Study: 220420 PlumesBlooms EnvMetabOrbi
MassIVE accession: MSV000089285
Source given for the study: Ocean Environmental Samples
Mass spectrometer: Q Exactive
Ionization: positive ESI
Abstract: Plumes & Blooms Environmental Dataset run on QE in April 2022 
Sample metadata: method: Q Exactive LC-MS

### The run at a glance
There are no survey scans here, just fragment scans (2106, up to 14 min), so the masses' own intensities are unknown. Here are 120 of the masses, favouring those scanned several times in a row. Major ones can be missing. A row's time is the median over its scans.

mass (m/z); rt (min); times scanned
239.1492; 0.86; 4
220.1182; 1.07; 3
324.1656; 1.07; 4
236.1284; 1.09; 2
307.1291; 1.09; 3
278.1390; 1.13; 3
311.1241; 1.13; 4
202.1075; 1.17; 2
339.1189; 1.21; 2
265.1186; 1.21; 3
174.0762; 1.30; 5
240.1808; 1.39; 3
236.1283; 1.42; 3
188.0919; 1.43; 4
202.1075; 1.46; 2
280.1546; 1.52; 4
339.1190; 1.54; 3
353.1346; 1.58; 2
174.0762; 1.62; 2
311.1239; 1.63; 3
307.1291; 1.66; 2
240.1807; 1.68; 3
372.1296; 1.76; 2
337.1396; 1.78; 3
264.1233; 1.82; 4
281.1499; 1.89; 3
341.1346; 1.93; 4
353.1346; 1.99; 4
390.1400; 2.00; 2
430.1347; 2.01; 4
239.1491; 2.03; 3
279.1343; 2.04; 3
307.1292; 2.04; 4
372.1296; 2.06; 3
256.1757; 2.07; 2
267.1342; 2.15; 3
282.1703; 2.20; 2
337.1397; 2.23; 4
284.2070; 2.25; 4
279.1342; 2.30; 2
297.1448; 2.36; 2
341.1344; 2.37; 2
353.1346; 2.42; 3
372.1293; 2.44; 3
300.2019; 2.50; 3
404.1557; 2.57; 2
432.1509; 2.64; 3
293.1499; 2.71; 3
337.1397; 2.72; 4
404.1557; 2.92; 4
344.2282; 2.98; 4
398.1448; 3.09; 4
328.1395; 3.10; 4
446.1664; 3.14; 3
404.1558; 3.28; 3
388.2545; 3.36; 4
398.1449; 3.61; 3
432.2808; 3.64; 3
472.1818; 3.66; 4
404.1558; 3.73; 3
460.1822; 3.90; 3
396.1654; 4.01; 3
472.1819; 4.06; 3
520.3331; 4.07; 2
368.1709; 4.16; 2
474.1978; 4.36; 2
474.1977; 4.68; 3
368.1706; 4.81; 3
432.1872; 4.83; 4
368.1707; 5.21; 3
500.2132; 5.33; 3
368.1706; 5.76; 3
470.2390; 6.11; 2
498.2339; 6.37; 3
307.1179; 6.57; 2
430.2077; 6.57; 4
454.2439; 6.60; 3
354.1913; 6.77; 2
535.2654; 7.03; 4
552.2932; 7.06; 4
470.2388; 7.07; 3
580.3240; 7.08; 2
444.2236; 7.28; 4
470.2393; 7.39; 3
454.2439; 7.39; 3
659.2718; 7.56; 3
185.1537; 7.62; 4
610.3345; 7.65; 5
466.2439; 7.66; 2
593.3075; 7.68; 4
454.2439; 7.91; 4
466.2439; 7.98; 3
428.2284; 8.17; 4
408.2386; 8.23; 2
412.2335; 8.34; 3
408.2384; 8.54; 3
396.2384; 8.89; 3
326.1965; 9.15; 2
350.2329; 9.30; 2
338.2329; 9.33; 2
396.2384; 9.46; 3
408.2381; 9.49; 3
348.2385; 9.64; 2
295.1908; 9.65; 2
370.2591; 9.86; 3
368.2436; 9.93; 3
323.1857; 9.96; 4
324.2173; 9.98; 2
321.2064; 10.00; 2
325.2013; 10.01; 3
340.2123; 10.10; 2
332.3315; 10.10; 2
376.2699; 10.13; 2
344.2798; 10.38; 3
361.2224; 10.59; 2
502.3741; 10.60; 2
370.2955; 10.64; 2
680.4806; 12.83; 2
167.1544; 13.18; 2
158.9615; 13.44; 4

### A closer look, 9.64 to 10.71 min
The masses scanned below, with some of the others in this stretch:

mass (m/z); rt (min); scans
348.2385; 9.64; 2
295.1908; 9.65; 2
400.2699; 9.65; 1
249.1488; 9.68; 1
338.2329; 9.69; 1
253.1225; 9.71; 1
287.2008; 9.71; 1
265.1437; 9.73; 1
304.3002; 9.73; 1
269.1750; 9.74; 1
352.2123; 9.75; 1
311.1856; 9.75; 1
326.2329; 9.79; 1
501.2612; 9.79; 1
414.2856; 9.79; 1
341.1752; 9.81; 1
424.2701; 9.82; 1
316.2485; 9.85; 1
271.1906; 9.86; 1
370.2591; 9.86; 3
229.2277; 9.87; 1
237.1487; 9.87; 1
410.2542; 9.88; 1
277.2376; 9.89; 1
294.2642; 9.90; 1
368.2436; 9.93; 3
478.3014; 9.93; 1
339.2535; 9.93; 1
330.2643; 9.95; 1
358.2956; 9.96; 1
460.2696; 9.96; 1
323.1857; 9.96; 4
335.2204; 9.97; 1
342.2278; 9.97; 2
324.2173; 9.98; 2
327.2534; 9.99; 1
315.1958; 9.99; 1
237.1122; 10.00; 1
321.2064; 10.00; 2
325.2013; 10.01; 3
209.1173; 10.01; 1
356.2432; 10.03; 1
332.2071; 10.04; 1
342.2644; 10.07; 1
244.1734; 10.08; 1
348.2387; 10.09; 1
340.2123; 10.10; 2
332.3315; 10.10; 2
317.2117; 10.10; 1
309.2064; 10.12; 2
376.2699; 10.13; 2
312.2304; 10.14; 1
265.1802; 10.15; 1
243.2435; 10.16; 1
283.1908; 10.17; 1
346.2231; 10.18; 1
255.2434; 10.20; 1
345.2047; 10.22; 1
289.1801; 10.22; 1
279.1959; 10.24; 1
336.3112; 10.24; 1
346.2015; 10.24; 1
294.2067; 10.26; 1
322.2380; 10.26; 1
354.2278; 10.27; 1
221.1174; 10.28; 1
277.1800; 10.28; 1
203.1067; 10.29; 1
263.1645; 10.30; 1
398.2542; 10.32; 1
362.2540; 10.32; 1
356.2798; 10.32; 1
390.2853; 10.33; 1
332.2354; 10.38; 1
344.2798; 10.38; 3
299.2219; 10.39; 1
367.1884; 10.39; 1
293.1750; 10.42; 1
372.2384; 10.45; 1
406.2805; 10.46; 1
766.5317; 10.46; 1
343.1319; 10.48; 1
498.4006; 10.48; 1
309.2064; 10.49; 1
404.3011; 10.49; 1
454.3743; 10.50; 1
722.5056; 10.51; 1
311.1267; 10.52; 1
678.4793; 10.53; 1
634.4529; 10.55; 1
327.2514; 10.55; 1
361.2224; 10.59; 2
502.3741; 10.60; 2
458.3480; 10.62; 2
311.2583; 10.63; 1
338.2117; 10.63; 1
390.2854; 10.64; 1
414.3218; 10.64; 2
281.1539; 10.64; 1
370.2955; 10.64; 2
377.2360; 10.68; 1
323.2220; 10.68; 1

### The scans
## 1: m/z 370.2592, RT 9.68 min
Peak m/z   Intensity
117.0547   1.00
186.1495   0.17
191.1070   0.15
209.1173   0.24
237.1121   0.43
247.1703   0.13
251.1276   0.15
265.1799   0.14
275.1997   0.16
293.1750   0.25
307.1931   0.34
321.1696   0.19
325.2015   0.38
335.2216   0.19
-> Ion formula C20H36NO5+; adduct and structure open.
Peak assignments: 335.2216 C20H31O4+ (H2O + NH3 lost); 325.2015 C18H29O5+ (C2H7N lost); 293.1750 C17H25O4+; 265.1799 C16H25O3+; 209.1173 C12H17O3+; 191.1070 C12H15O2+; 186.1495 C10H20NO2+; 117.0547 C5H9O3+

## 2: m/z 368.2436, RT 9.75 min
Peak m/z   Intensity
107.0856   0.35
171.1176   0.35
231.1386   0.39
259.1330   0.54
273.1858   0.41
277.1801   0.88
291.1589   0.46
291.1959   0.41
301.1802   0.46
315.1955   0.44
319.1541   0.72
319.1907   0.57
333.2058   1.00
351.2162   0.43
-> Ion C20H34NO5+, likely [M+NH4]+ of C20H30O5; structure open.
Peak assignments: 351.2162 C20H31O5+ (NH3 lost); 333.2058 C20H29O4+ (H2O + NH3 lost); 319.1907 C19H27O4+; 315.1955 C20H27O3+ (2 H2O + NH3 lost); 301.1802 C19H25O3+; 291.1959 C18H27O3+ (C2H7NO2 lost); 291.1589 C17H23O4+; 277.1801 C17H25O3+ (C3H9NO2 lost); 273.1858 C18H25O2+; 171.1176 C13H15+; 107.0856 C8H11+

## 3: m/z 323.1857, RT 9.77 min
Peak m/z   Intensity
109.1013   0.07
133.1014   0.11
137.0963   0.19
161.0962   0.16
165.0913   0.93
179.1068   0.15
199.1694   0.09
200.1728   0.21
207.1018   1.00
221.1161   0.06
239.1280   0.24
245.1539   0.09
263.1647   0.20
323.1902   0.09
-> Ion formula C18H27O5+; adduct and structure open.
Peak assignments: 263.1647 C16H23O3+ (C2H4O2 lost); 245.1539 C16H21O2+ (C2H6O3 lost); 239.1280 C13H19O4+ (C5H8O lost); 207.1018 C12H15O3+; 199.1694 C12H23O2+; 179.1068 C11H15O2+; 165.0913 C10H13O2+; 161.0962 C11H13O+; 137.0963 C9H13O+; 133.1014 C10H13+; 109.1013 C8H13+

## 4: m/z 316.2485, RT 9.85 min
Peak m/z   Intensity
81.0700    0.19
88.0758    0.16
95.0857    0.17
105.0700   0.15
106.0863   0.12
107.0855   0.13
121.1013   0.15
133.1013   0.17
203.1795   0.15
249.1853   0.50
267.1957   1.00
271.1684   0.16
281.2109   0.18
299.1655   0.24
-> A weak lead: FA 16:2;O2 methyl ester, C17H30O4, [M+NH4]+.
Peak assignments: 281.2109 C17H29O3+ (H2O + NH3 lost); 267.1957 C16H27O3+; 249.1853 C16H25O2+; 203.1795 C15H23+; 133.1013 C10H13+; 121.1013 C9H13+; 107.0855 C8H11+; 105.0700 C8H9+; 95.0857 C7H11+; 81.0700 C6H9+

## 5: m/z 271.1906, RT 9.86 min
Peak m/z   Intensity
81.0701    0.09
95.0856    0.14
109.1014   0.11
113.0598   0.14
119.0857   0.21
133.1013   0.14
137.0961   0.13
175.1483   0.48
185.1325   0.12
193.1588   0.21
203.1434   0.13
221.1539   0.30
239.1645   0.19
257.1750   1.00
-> A weak lead: FA 14:2;O2 methyl ester, C15H26O4, [M+H]+.
Peak assignments: 257.1750 C14H25O4+ (CH2 lost); 239.1645 C14H23O3+ (CH4O lost); 221.1539 C14H21O2+; 203.1434 C14H19O+; 193.1588 C13H21O+ (C2H6O3 lost); 185.1325 C14H17+; 175.1483 C13H19+; 137.0961 C9H13O+; 133.1013 C10H13+; 119.0857 C9H11+; 113.0598 C6H9O2+; 109.1014 C8H13+; 95.0856 C7H11+; 81.0701 C6H9+

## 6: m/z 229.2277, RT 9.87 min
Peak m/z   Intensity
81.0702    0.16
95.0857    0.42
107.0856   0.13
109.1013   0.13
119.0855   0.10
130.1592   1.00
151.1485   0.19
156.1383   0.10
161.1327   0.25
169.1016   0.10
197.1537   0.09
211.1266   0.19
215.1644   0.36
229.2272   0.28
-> Ion C13H29N2O+, likely [M+H]+ of C13H28N2O; structure open. This scan alone may not settle the call.
Peak assignments: 229.2272 precursor; 156.1383 C9H18NO+ (C4H11N lost); 151.1485 C11H19+; 130.1592 C8H20N+ (C5H9NO lost); 119.0855 C9H11+; 109.1013 C8H13+; 107.0856 C8H11+; 95.0857 C7H11+; 81.0702 C6H9+
Candidates for C13H28N2O [M+H]+, with the chance of each: 1,1,3-tributylurea, CCCCNC(=O)N(CCCC)CCCC (20%); other (80%)

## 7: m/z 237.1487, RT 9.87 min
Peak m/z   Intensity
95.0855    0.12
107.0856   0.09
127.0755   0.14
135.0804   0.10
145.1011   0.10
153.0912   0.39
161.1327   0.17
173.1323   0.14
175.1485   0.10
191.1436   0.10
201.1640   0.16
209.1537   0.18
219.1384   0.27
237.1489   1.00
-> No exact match. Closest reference: Terrecyclic Acid, C=C1C(=O)CC2C3CCC(C(=O)O)C12CC3(C)C ([M+H]+ 249.1485), shifted by -12.0000 (-C). Ion C14H21O3+, neutral C14H20O3. The scaffold is a hypothesis.
Peak assignments: 237.1489 precursor; 219.1384 C14H19O2+ (H2O lost); 209.1537 C13H21O2+ (CO lost); 191.1436 C13H19O+ (CH2O2 lost); 175.1485 C13H19+ (CH2O3 lost); 173.1323 C13H17+ (CH2O2 + H2O lost); 161.1327 C12H17+ (C2H4O3 lost); 153.0912 C9H13O2+ (C5H8O lost); 145.1011 C11H13+ (C3H8O3 lost); 135.0804 C9H11O+; 107.0856 C8H11+; 95.0855 C7H11+

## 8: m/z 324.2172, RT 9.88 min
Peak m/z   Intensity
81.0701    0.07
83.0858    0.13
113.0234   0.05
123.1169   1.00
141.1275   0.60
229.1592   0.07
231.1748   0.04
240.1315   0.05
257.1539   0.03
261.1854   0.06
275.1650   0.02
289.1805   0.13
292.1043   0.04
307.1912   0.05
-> Ion formula C18H30NO4+; adduct and structure open. Class: Benzene and substituted derivatives.
Peak assignments: 307.1912 C18H27O4+ (NH3 lost); 289.1805 C18H25O3+ (H2O + NH3 lost); 261.1854 C17H25O2+ (CH5NO2 lost); 229.1592 C16H21O+; 141.1275 C9H17O+; 123.1169 C9H15+; 113.0234 C5H5O3+; 83.0858 C6H11+; 81.0701 C6H9+

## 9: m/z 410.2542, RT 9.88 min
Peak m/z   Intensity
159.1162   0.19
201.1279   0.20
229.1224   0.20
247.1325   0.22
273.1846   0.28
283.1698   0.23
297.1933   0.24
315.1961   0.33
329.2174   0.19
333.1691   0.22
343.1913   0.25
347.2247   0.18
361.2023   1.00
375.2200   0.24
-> Ion formula C22H36NO6+; adduct and structure open.
Peak assignments: 361.2023 C21H29O5+; 343.1913 C21H27O4+; 333.1691 C19H25O5+; 315.1961 C20H27O3+; 297.1933 C16H27NO4+•; 283.1698 C19H23O2+; 273.1846 C18H25O2+; 247.1325 C15H19O3+; 201.1279 C14H17O+; 159.1162 C12H15+

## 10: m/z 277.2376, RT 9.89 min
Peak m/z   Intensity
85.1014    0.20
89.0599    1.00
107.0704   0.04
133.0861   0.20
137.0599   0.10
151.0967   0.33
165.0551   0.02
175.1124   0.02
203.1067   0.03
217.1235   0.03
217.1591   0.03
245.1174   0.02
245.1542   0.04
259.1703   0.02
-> [M+H]+ of C15H32O4, probably 2-[2-(2-nonoxyethoxy)ethoxy]ethanol, CCCCCCCCCOCCOCCOCCO. Class: Organooxygen compounds.
Peak assignments: 151.0967 C6H15O4+ (piece *OCCOCCOCCO); 107.0704 C4H11O3+ (piece *OCCOCCO); 85.1014 C6H13+ (piece *CCCCCC)
Candidates for C15H32O4 [M+H]+, with the chance of each: 2-[2-(2-nonoxyethoxy)ethoxy]ethanol, CCCCCCCCCOCCOCCOCCO (71%); 2-[2-[2-(2-methyloctoxy)ethoxy]ethoxy]ethanol, CCCCCCC(C)COCCOCCOCCO (3%); other (26%)

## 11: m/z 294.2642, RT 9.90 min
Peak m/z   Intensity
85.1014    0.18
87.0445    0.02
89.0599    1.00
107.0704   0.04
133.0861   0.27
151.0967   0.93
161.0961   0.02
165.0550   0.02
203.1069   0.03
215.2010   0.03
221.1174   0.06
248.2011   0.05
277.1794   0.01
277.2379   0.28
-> Appears at about the same time as scan 10, and together they fit one molecule, C15H32O4, as [M+H]+ there and [M+NH4]+ here. The ion is then C15H36NO4+.
Peak assignments: 277.2379 C15H33O4+ (NH3 lost); 151.0967 C6H15O4+; 107.0704 C4H11O3+; 85.1014 C6H13+
Candidates for C15H32O4 [M+NH4]+, with the chance of each: 2-[2-(2-nonoxyethoxy)ethoxy]ethanol, CCCCCCCCCOCCOCCOCCO (45%); 2-[2-[2-(7-methyloctoxy)ethoxy]ethoxy]ethanol, CC(C)CCCCCCOCCOCCOCCO (4%); other (51%)

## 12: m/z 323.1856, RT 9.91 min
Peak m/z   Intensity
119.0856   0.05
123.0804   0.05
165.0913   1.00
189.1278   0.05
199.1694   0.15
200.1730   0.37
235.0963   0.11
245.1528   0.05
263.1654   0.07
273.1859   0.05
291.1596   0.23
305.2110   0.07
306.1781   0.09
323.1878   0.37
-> Ion formula probably C18H27O5+.
Peak assignments: 323.1878 precursor; 291.1596 C17H23O4+ (CH4O lost); 263.1654 C16H23O3+ (C2H4O2 lost); 235.0963 C13H15O4+ (C5H12O lost); 199.1694 C12H23O2+; 189.1278 C13H17O+; 165.0913 C10H13O2+; 123.0804 C8H11O+; 119.0856 C9H11+

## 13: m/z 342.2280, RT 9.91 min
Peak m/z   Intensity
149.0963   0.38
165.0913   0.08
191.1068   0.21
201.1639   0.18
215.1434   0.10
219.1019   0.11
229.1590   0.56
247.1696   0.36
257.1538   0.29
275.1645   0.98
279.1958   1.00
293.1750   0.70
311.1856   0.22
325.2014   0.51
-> Ion C18H32NO5+, likely [M+NH4]+ of C18H28O5; structure open.
Peak assignments: 325.2014 C18H29O5+ (NH3 lost); 311.1856 C17H27O5+ (CH5N lost); 293.1750 C17H25O4+; 279.1958 C17H27O3+ (CH5NO2 lost); 275.1645 C17H23O3+; 257.1538 C17H21O2+; 247.1696 C16H23O2+; 229.1590 C16H21O+; 215.1434 C15H19O+; 201.1639 C15H21+; 165.0913 C10H13O2+; 149.0963 C10H13O+

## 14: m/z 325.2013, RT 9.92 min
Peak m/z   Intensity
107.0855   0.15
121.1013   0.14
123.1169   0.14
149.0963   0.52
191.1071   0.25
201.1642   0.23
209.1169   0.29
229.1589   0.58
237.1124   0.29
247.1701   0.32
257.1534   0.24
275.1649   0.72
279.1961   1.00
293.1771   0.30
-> Comes out with scan 13, and together they fit one molecule, C18H28O5, as [M+NH4]+ there and [M+H]+ here. So this ion is probably C18H29O5+.
Peak assignments: 279.1961 C17H27O3+ (CH2O2 lost); 275.1649 C17H23O3+; 257.1534 C17H21O2+; 247.1701 C16H23O2+ (C2H6O3 lost); 237.1124 C13H17O4+ (C5H12O lost); 229.1589 C16H21O+; 209.1169 C12H17O3+; 201.1642 C15H21+; 191.1071 C12H15O2+; 149.0963 C10H13O+; 123.1169 C9H15+; 121.1013 C9H13+; 107.0855 C8H11+

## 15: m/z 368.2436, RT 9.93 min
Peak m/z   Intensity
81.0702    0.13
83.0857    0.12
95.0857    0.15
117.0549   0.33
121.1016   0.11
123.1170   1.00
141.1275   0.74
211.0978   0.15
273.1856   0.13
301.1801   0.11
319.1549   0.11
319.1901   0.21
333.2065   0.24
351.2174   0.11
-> Ion C20H34NO5+, likely [M+NH4]+ of C20H30O5; structure open.
Peak assignments: 351.2174 C20H31O5+ (NH3 lost); 333.2065 C20H29O4+ (H2O + NH3 lost); 319.1901 C19H27O4+; 301.1801 C19H25O3+; 273.1856 C18H25O2+; 141.1275 C9H17O+; 123.1170 C9H15+; 121.1016 C9H13+; 117.0549 C5H9O3+; 95.0857 C7H11+; 83.0857 C6H11+; 81.0702 C6H9+

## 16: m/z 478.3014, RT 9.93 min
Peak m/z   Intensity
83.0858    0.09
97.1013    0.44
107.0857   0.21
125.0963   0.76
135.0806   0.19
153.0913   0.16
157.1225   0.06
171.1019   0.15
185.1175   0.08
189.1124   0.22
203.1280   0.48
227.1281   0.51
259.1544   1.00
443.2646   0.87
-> Ion formula probably C23H44NO9+.
Peak assignments: 443.2646 C23H39O8+ (H2O + NH3 lost); 259.1544 C13H23O5+; 227.1281 C12H19O4+; 203.1280 C10H19O4+; 189.1124 C9H17O4+; 185.1175 C10H17O3+; 171.1019 C9H15O3+; 157.1225 C9H17O2+; 153.0913 C9H13O2+; 135.0806 C9H11O+; 125.0963 C8H13O+; 107.0857 C8H11+; 97.1013 C7H13+; 83.0858 C6H11+

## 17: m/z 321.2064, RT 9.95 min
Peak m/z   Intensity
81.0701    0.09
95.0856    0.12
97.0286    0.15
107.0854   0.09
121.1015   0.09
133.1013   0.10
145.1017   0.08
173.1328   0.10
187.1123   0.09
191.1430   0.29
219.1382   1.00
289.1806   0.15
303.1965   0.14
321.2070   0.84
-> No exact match. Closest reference: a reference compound, CC(C(=O)O)=C1CCC2(C)CCC(=O)C(C)C2C1=O ([M+H]+ 265.1434), shifted by +56.0626 (+C4H8). So [M+H]+ of C19H28O4. The formula is firmer than the structure.
Peak assignments: 321.2070 precursor; 303.1965 C19H27O3+ (H2O lost); 219.1382 C14H19O2+; 191.1430 C13H19O+; 173.1328 C13H17+; 145.1017 C11H13+; 133.1013 C10H13+; 121.1015 C9H13+; 107.0854 C8H11+; 95.0856 C7H11+; 81.0701 C6H9+

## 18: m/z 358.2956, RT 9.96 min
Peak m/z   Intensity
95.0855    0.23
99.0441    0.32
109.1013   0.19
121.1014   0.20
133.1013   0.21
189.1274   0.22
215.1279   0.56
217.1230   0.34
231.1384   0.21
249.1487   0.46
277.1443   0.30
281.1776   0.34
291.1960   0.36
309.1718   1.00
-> Ion formula probably C20H40NO4+. This scan alone may not settle the call.

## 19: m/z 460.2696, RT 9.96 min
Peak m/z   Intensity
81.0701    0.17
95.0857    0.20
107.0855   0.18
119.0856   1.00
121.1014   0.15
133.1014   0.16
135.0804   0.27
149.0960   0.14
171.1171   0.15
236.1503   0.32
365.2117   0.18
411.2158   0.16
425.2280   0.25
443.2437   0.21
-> Ion formula C26H38NO6+; adduct and structure open.
Peak assignments: 443.2437 C26H35O6+ (NH3 lost); 411.2158 C25H31O5+; 365.2117 C24H29O3+; 236.1503 C10H22NO5+; 171.1171 C13H15+; 149.0960 C10H13O+; 135.0804 C9H11O+; 133.1014 C10H13+; 121.1014 C9H13+; 119.0856 C9H11+; 107.0855 C8H11+; 95.0857 C7H11+; 81.0701 C6H9+

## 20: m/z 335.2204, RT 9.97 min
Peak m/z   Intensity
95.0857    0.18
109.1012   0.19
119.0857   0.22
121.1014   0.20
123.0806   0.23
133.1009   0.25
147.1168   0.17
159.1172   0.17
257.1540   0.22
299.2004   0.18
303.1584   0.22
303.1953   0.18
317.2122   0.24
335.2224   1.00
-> Ion formula C20H31O4+; adduct and structure open. This scan alone may not settle the call.
Peak assignments: 335.2224 precursor; 317.2122 C20H29O3+ (H2O lost); 303.1953 C19H27O3+ (CH4O lost); 299.2004 C20H27O2+ (2 H2O lost); 257.1540 C17H21O2+; 159.1172 C12H15+; 147.1168 C11H15+; 133.1009 C10H13+; 123.0806 C8H11O+; 121.1014 C9H13+; 119.0857 C9H11+; 109.1012 C8H13+; 95.0857 C7H11+

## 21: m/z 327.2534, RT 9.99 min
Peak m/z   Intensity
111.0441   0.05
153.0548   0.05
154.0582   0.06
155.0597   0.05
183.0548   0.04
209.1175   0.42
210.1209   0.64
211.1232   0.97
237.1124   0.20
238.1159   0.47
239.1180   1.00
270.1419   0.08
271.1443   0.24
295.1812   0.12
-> Ion formula C19H35O4+; adduct and structure open. This scan alone may not settle the call. Some main peaks are unassigned, so the spectrum may be mixed.

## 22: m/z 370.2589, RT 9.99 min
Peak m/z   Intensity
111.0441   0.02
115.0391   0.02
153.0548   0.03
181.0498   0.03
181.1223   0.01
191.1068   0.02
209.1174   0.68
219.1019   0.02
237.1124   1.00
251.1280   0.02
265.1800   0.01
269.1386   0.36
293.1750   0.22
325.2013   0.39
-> Ion formula probably C20H36NO5+.
Peak assignments: 325.2013 C18H29O5+ (C2H7N lost); 293.1750 C17H25O4+; 269.1386 C14H21O5+; 209.1174 C12H17O3+

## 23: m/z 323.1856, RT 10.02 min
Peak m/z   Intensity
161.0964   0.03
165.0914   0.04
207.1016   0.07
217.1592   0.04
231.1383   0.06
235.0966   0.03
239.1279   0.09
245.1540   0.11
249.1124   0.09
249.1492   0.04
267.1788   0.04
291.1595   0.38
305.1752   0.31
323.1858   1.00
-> Ion formula C18H27O5+; adduct and structure open.
Peak assignments: 323.1858 precursor; 305.1752 C18H25O4+ (H2O lost); 291.1595 C17H23O4+ (CH4O lost); 249.1492 C15H21O3+ (C3H6O2 lost); 249.1124 C14H17O4+ (C4H10O lost); 245.1540 C16H21O2+ (C2H6O3 lost); 239.1279 C13H19O4+ (C5H8O lost); 235.0966 C13H15O4+ (C5H12O lost); 231.1383 C15H19O2+ (C3H8O3 lost); 217.1592 C15H21O+; 207.1016 C12H15O3+; 165.0914 C10H13O2+; 161.0964 C11H13O+

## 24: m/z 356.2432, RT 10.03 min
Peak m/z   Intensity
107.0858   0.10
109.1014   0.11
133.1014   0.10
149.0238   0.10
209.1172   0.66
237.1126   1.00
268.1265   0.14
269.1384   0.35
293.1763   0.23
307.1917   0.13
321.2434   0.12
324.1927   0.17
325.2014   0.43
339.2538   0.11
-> Ion C19H34NO5+, likely [M+NH4]+ of C19H30O5; structure open. This scan alone may not settle the call.
Peak assignments: 325.2014 C18H29O5+ (CH5N lost); 324.1927 C18H28O5+•; 307.1917 C18H27O4+; 269.1384 C14H21O5+ (C5H13N lost); 209.1172 C12H17O3+; 149.0238 C8H5O3+; 133.1014 C10H13+; 109.1014 C8H13+; 107.0858 C8H11+

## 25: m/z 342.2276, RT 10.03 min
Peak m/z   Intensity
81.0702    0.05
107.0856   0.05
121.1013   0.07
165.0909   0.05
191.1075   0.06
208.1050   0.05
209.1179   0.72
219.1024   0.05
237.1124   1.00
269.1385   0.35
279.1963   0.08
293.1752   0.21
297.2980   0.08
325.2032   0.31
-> Ion C18H32NO5+, likely [M+NH4]+ of C18H28O5; structure open.

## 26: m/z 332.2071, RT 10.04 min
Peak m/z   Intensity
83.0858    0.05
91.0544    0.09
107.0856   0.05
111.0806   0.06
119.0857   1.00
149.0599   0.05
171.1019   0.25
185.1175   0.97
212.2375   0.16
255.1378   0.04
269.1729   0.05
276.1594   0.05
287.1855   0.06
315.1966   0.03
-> Ion formula probably C16H30NO6+.
Peak assignments: 287.1855 C15H27O5+ (CH3NO lost); 185.1175 C10H17O3+; 171.1019 C9H15O3+; 149.0599 C9H9O2+; 119.0857 C9H11+; 111.0806 C7H11O+; 107.0856 C8H11+; 91.0544 C7H7+; 83.0858 C6H11+

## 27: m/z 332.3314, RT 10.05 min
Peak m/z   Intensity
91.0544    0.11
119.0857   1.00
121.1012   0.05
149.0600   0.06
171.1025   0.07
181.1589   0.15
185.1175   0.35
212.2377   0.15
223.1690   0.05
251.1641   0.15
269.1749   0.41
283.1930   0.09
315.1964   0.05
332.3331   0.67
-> [M]+ of C23H42N; a weak lead is dodecyl-[(4-ethylphenyl)methyl]-dimethylazanium, CCCCCCCCCCCC[N+](C)(C)Cc1ccc(CC)cc1 or something close to it. This scan alone may not settle the call.
Peak assignments: 332.3331 precursor; 212.2377 C14H30N+; 121.1012 C9H13+; 119.0857 C9H11+; 91.0544 C7H7+

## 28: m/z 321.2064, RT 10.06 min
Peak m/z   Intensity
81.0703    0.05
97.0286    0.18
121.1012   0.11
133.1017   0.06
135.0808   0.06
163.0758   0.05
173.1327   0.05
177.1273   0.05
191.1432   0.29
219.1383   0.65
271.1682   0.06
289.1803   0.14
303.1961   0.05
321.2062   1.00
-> Ion formula C19H29O4+; adduct and structure open.
Peak assignments: 321.2062 precursor; 303.1961 C19H27O3+ (H2O lost); 289.1803 C18H25O3+ (CH4O lost); 219.1383 C14H19O2+; 191.1432 C13H19O+; 177.1273 C12H17O+; 173.1327 C13H17+; 163.0758 C10H11O2+; 135.0808 C9H11O+; 133.1017 C10H13+; 121.1012 C9H13+; 97.0286 C5H5O2+; 81.0703 C6H9+

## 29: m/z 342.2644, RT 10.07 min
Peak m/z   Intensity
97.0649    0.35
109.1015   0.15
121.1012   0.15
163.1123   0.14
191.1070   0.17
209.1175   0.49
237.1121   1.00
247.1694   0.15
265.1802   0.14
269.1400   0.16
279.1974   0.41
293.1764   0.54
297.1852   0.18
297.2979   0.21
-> Ion formula C19H36NO4+; adduct and structure open. This scan alone may not settle the call. Some main peaks are unassigned, so the spectrum may be mixed.

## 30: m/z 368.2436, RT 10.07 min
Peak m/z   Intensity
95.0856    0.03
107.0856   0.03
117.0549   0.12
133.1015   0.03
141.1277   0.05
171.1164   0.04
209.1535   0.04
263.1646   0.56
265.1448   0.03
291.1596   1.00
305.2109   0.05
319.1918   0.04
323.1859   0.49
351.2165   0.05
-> Ion formula C20H34NO5+; adduct and structure open.
Peak assignments: 351.2165 C20H31O5+ (NH3 lost); 323.1859 C18H27O5+ (C2H7N lost); 305.2109 C19H29O3+ (CH5NO2 lost); 291.1596 C17H23O4+; 263.1646 C16H23O3+; 141.1277 C9H17O+; 117.0549 C5H9O3+

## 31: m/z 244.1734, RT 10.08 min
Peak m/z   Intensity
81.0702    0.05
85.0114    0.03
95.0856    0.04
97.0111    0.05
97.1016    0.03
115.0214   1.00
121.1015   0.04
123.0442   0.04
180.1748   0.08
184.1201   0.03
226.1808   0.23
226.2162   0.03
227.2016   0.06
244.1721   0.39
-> Candidate ion formulas, none certain: C13H26NOS+, score 0.56. Top candidate: [M+H]+ of C13H25NOS. If C13H26NOS+: peaks explained: 180.1748 C12H22N+, 121.1015 C9H13+, 115.0214 C5H7OS+, 97.0111 C5H5S+, 81.0702 C6H9+. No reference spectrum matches.

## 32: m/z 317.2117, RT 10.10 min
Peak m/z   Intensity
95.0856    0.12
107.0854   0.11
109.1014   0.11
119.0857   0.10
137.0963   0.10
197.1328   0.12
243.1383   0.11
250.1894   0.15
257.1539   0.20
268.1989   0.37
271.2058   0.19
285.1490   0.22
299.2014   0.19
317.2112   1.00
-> Ion formula C20H29O3+; adduct and structure open.
Peak assignments: 317.2112 precursor; 299.2014 C20H27O2+ (H2O lost); 271.2058 C19H27O+ (CH2O2 lost); 257.1539 C17H21O2+ (C3H8O lost); 243.1383 C16H19O2+ (C4H10O lost); 197.1328 C15H17+; 137.0963 C9H13O+; 119.0857 C9H11+; 109.1014 C8H13+; 107.0854 C8H11+; 95.0856 C7H11+

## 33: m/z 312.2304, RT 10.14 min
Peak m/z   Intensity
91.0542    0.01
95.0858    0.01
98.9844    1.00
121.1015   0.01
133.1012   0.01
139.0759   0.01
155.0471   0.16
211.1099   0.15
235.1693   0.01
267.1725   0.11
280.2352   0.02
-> Ion C14H35NO4P+, likely [M+NH4]+ of C14H31O4P; structure open.
Peak assignments: 267.1725 C12H28O4P+ (C2H7N lost); 211.1099 C8H20O4P+; 155.0471 C4H12O4P+; 98.9844 H4O4P+
Candidates for C14H31O4P [M+NH4]+, with the chance of each: dibutyl hexyl phosphate, CCCCCCOP(=O)(OCCCC)OCCCC (11%); butyl ethyl octyl phosphate, CCCCCCCCOP(=O)(OCC)OCCCC (4%); other (85%)

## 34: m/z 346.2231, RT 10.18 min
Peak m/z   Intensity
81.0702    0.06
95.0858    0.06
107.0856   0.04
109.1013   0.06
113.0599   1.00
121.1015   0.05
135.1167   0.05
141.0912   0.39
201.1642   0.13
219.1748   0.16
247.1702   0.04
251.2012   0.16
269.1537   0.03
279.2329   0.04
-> Ion formula probably C17H32NO6+.
Peak assignments: 251.2012 C16H27O2+ (CH5NO4 lost); 219.1748 C15H23O+; 201.1642 C15H21+; 141.0912 C8H13O2+; 135.1167 C10H15+; 121.1015 C9H13+; 113.0599 C6H9O2+; 109.1013 C8H13+; 107.0856 C8H11+; 95.0858 C7H11+; 81.0702 C6H9+

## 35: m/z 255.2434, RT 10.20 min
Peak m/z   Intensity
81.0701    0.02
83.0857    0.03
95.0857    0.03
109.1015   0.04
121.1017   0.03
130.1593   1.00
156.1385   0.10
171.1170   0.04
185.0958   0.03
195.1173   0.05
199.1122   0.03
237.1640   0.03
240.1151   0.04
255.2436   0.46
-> Ion C15H31N2O+, likely [M+H]+ of C15H30N2O; structure open.
Peak assignments: 255.2436 precursor; 156.1385 C9H18NO+ (C6H13N lost); 130.1593 C8H20N+
Candidates for C15H30N2O [M+H]+, with the chance of each: 1,1-dibutyl-3-cyclohexylurea, CCCCN(CCCC)C(=O)NC1CCCCC1 (32%); 3-cyclohexyl-1,1-bis(2-methylpropyl)urea, CC(C)CN(CC(C)C)C(=O)NC1CCCCC1 (17%); other (51%)

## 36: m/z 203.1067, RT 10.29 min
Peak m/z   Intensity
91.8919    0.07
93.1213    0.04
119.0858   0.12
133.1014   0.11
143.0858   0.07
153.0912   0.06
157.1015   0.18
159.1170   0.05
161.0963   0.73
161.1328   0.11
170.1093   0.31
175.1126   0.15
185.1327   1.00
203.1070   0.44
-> Ion formula C13H15O2+; adduct and structure open.

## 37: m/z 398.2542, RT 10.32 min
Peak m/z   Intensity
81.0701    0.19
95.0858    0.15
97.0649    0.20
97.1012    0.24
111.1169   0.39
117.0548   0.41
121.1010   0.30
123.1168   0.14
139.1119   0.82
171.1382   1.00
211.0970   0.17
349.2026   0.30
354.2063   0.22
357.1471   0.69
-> Ion formula probably C21H36NO6+.
Peak assignments: 211.0970 C11H15O4+; 171.1382 C10H19O2+; 139.1119 C9H15O+; 123.1168 C9H15+; 121.1010 C9H13+; 117.0548 C5H9O3+; 111.1169 C8H15+; 97.1012 C7H13+; 97.0649 C6H9O+; 95.0858 C7H11+; 81.0701 C6H9+

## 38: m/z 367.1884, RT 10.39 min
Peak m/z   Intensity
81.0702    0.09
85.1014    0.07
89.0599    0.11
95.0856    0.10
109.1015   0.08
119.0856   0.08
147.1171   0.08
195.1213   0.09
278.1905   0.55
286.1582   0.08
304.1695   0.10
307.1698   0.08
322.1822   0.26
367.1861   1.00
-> Fragments with one fitting formula: 147.1171 C11H15+, 119.0856 C9H11+, 109.1015 C8H13+, 95.0856 C7H11+, 89.0599 C4H9O2+, 85.1014 C6H13+, 81.0702 C6H9+. Often a marker: 89.0599 (polyethylene glycol unit); isomers are possible. No confident formula. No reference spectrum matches.

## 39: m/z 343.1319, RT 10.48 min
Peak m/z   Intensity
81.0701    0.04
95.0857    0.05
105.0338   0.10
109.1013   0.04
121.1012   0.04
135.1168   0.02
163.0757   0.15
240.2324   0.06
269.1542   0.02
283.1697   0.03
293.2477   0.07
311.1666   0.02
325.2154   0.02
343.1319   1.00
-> Fragments with one fitting formula: 135.1168 C10H15+, 121.1012 C9H13+, 109.1013 C8H13+, 95.0857 C7H11+, 81.0701 C6H9+. No confident formula. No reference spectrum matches.

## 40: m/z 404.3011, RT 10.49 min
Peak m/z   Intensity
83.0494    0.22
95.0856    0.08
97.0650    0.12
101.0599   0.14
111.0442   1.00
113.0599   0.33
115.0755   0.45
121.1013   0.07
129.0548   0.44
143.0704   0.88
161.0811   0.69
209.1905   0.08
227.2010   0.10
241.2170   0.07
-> Ion C21H42NO6+, likely [M+NH4]+ of C21H38O6; structure open.
Peak assignments: 241.2170 C15H29O2+; 227.2010 C14H27O2+; 209.1905 C14H25O+; 161.0811 C7H13O4+; 143.0704 C7H11O3+; 129.0548 C6H9O3+; 121.1013 C9H13+; 115.0755 C6H11O2+; 113.0599 C6H9O2+; 111.0442 C6H7O2+; 101.0599 C5H9O2+; 97.0650 C6H9O+; 95.0856 C7H11+; 83.0494 C5H7O+

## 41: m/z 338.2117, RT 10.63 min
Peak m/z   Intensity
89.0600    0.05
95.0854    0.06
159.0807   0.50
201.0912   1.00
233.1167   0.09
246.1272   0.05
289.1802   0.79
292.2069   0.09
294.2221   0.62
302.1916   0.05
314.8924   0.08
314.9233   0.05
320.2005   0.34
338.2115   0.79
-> Ion formula C22H28NO2+; adduct and structure open. This scan alone may not settle the call.
Peak assignments: 338.2115 precursor; 320.2005 C22H26NO+ (H2O lost); 302.1916 C22H24N+ (2 H2O lost); 294.2221 C21H28N+ (CO2 lost); 292.2069 C21H26N+ (CH2O2 lost); 201.0912 C13H13O2+; 159.0807 C11H11O+; 95.0854 C7H11+

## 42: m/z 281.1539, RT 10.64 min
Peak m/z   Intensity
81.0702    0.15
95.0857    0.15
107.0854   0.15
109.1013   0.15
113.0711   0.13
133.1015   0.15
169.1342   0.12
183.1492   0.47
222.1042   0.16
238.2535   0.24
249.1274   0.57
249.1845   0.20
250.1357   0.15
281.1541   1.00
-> Ion formula probably C19H21O2+.
Peak assignments: 281.1541 precursor; 250.1357 C18H18O+•; 249.1274 C18H17O+ (CH4O lost); 222.1042 C16H14O+•; 133.1015 C10H13+; 109.1013 C8H13+; 107.0854 C8H11+; 95.0857 C7H11+; 81.0702 C6H9+

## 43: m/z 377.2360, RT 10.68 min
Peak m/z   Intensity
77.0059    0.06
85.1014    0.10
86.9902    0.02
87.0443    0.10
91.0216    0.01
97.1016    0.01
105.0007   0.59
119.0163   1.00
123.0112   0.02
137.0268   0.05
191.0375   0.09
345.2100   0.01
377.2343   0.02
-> Ion C19H37O5S+, likely [M+H]+ of C19H36O5S; structure open. Class: Carboxylic acids and derivatives.
Peak assignments: 377.2343 precursor; 191.0375 C7H11O4S+; 137.0268 C4H9O3S+; 119.0163 C4H7O2S+; 105.0007 C3H5O2S+; 87.0443 C4H7O2+; 85.1014 C6H13+; 77.0059 C2H5OS+

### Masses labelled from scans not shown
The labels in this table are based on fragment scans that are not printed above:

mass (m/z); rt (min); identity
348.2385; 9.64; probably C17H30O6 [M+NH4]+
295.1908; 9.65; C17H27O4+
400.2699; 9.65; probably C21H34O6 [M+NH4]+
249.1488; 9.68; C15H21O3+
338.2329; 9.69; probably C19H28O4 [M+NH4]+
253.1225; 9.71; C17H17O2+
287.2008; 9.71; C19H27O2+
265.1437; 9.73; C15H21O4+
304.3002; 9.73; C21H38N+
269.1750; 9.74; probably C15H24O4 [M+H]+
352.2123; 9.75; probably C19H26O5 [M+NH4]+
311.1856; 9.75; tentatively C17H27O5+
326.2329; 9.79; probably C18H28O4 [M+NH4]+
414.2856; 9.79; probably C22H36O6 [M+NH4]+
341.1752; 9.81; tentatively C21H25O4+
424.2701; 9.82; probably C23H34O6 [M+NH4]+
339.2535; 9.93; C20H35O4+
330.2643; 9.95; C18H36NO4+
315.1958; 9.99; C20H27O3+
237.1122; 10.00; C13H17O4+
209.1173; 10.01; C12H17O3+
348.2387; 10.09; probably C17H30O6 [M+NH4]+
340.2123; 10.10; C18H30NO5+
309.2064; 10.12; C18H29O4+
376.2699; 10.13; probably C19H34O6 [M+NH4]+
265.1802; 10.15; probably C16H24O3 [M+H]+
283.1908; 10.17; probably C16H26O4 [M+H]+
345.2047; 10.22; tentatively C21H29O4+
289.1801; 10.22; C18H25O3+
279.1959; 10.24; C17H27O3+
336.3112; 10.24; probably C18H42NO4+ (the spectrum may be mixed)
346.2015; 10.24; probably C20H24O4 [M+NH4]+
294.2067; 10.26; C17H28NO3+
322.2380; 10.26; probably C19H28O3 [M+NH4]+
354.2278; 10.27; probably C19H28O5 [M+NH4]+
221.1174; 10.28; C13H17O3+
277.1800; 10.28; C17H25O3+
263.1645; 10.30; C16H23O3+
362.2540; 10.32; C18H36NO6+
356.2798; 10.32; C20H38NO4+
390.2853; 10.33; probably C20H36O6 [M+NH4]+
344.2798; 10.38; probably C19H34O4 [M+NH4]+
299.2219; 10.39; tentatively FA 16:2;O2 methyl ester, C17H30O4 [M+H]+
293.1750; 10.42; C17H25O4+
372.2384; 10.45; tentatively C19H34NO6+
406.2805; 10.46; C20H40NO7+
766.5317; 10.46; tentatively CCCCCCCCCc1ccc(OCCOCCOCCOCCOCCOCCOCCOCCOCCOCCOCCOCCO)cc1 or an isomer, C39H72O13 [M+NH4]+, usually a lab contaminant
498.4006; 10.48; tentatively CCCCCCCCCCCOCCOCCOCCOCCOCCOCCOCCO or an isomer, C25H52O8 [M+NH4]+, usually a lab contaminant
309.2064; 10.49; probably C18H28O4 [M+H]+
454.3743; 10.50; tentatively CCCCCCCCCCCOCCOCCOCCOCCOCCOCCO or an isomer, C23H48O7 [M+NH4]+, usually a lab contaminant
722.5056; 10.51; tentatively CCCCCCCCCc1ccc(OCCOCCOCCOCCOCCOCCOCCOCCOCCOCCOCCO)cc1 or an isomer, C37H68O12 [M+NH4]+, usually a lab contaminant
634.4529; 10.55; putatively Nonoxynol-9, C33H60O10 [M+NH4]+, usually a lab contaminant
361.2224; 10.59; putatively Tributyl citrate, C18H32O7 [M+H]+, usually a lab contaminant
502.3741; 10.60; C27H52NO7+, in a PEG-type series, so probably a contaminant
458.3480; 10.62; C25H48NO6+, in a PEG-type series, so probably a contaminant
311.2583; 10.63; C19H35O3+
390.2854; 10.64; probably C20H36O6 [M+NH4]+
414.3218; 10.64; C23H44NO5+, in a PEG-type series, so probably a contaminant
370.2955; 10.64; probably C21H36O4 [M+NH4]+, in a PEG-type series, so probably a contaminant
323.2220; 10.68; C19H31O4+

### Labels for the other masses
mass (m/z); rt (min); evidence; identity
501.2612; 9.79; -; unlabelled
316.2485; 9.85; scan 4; tentatively FA 16:2;O2 methyl ester, C17H30O4 [M+NH4]+
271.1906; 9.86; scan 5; tentatively FA 14:2;O2 methyl ester, C15H26O4 [M+H]+
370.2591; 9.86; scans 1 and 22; C20H36NO5+
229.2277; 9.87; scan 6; probably C13H28N2O [M+H]+
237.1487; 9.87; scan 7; probably C14H20O3 [M+H]+
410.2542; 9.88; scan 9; C22H36NO6+
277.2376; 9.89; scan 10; likely 2-[2-(2-nonoxyethoxy)ethoxy]ethanol, C15H32O4 [M+H]+, usually a lab contaminant
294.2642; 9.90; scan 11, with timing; probably [M+NH4]+ of the molecule that gives 277.2376 (likely 2-[2-(2-nonoxyethoxy)ethoxy]ethanol), usually a lab contaminant
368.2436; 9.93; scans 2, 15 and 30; probably C20H30O5 [M+NH4]+
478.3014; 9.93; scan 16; tentatively C23H44NO9+
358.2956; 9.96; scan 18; tentatively C20H40NO4+
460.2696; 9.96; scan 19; C26H38NO6+
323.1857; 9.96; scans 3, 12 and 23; C18H27O5+
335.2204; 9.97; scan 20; probably C20H31O4+
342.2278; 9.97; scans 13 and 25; probably C18H28O5 [M+NH4]+
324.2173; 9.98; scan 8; C18H30NO4+
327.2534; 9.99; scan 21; probably C19H35O4+ (the spectrum may be mixed)
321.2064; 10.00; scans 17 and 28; probably C19H28O4 [M+H]+
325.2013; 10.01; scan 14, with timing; probably [M+H]+ of the molecule that gives 342.2278 (C18H28O5)
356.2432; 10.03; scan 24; probably C19H30O5 [M+NH4]+
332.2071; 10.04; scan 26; tentatively C16H30NO6+
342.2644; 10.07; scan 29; probably C19H36NO4+ (the spectrum may be mixed)
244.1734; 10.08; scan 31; unlabelled
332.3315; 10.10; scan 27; tentatively dodecyl-[(4-ethylphenyl)methyl]-dimethylazanium or an isomer, C23H42N [M]+, usually a lab contaminant
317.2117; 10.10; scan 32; C20H29O3+
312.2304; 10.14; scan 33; probably C14H31O4P [M+NH4]+
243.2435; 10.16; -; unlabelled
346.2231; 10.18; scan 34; tentatively C17H32NO6+
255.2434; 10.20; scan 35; probably C15H30N2O [M+H]+
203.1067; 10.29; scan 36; probably C13H15O2+
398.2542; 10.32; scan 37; tentatively C21H36NO6+
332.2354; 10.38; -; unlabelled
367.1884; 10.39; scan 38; unlabelled
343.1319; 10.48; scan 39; unlabelled
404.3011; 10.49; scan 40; probably C21H38O6 [M+NH4]+
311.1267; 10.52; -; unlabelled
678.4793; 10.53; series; likely an ethoxylated polymer, in a series with steps of C2H4O
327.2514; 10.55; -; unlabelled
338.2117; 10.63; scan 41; probably C22H28NO2+
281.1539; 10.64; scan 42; tentatively C19H21O2+
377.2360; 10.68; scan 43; probably C19H36O5S [M+H]+

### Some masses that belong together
- At 9.89 min, 2 masses probably come from one molecule, likely 2-[2-(2-nonoxyethoxy)ethoxy]ethanol (C15H32O4), usually a lab contaminant: 277.2376 [M+H]+ and 294.2642 [M+NH4]+.
- At 9.97 min, 2 masses probably come from one molecule, C18H28O5: 342.2278 [M+NH4]+ and 325.2013 [M+H]+.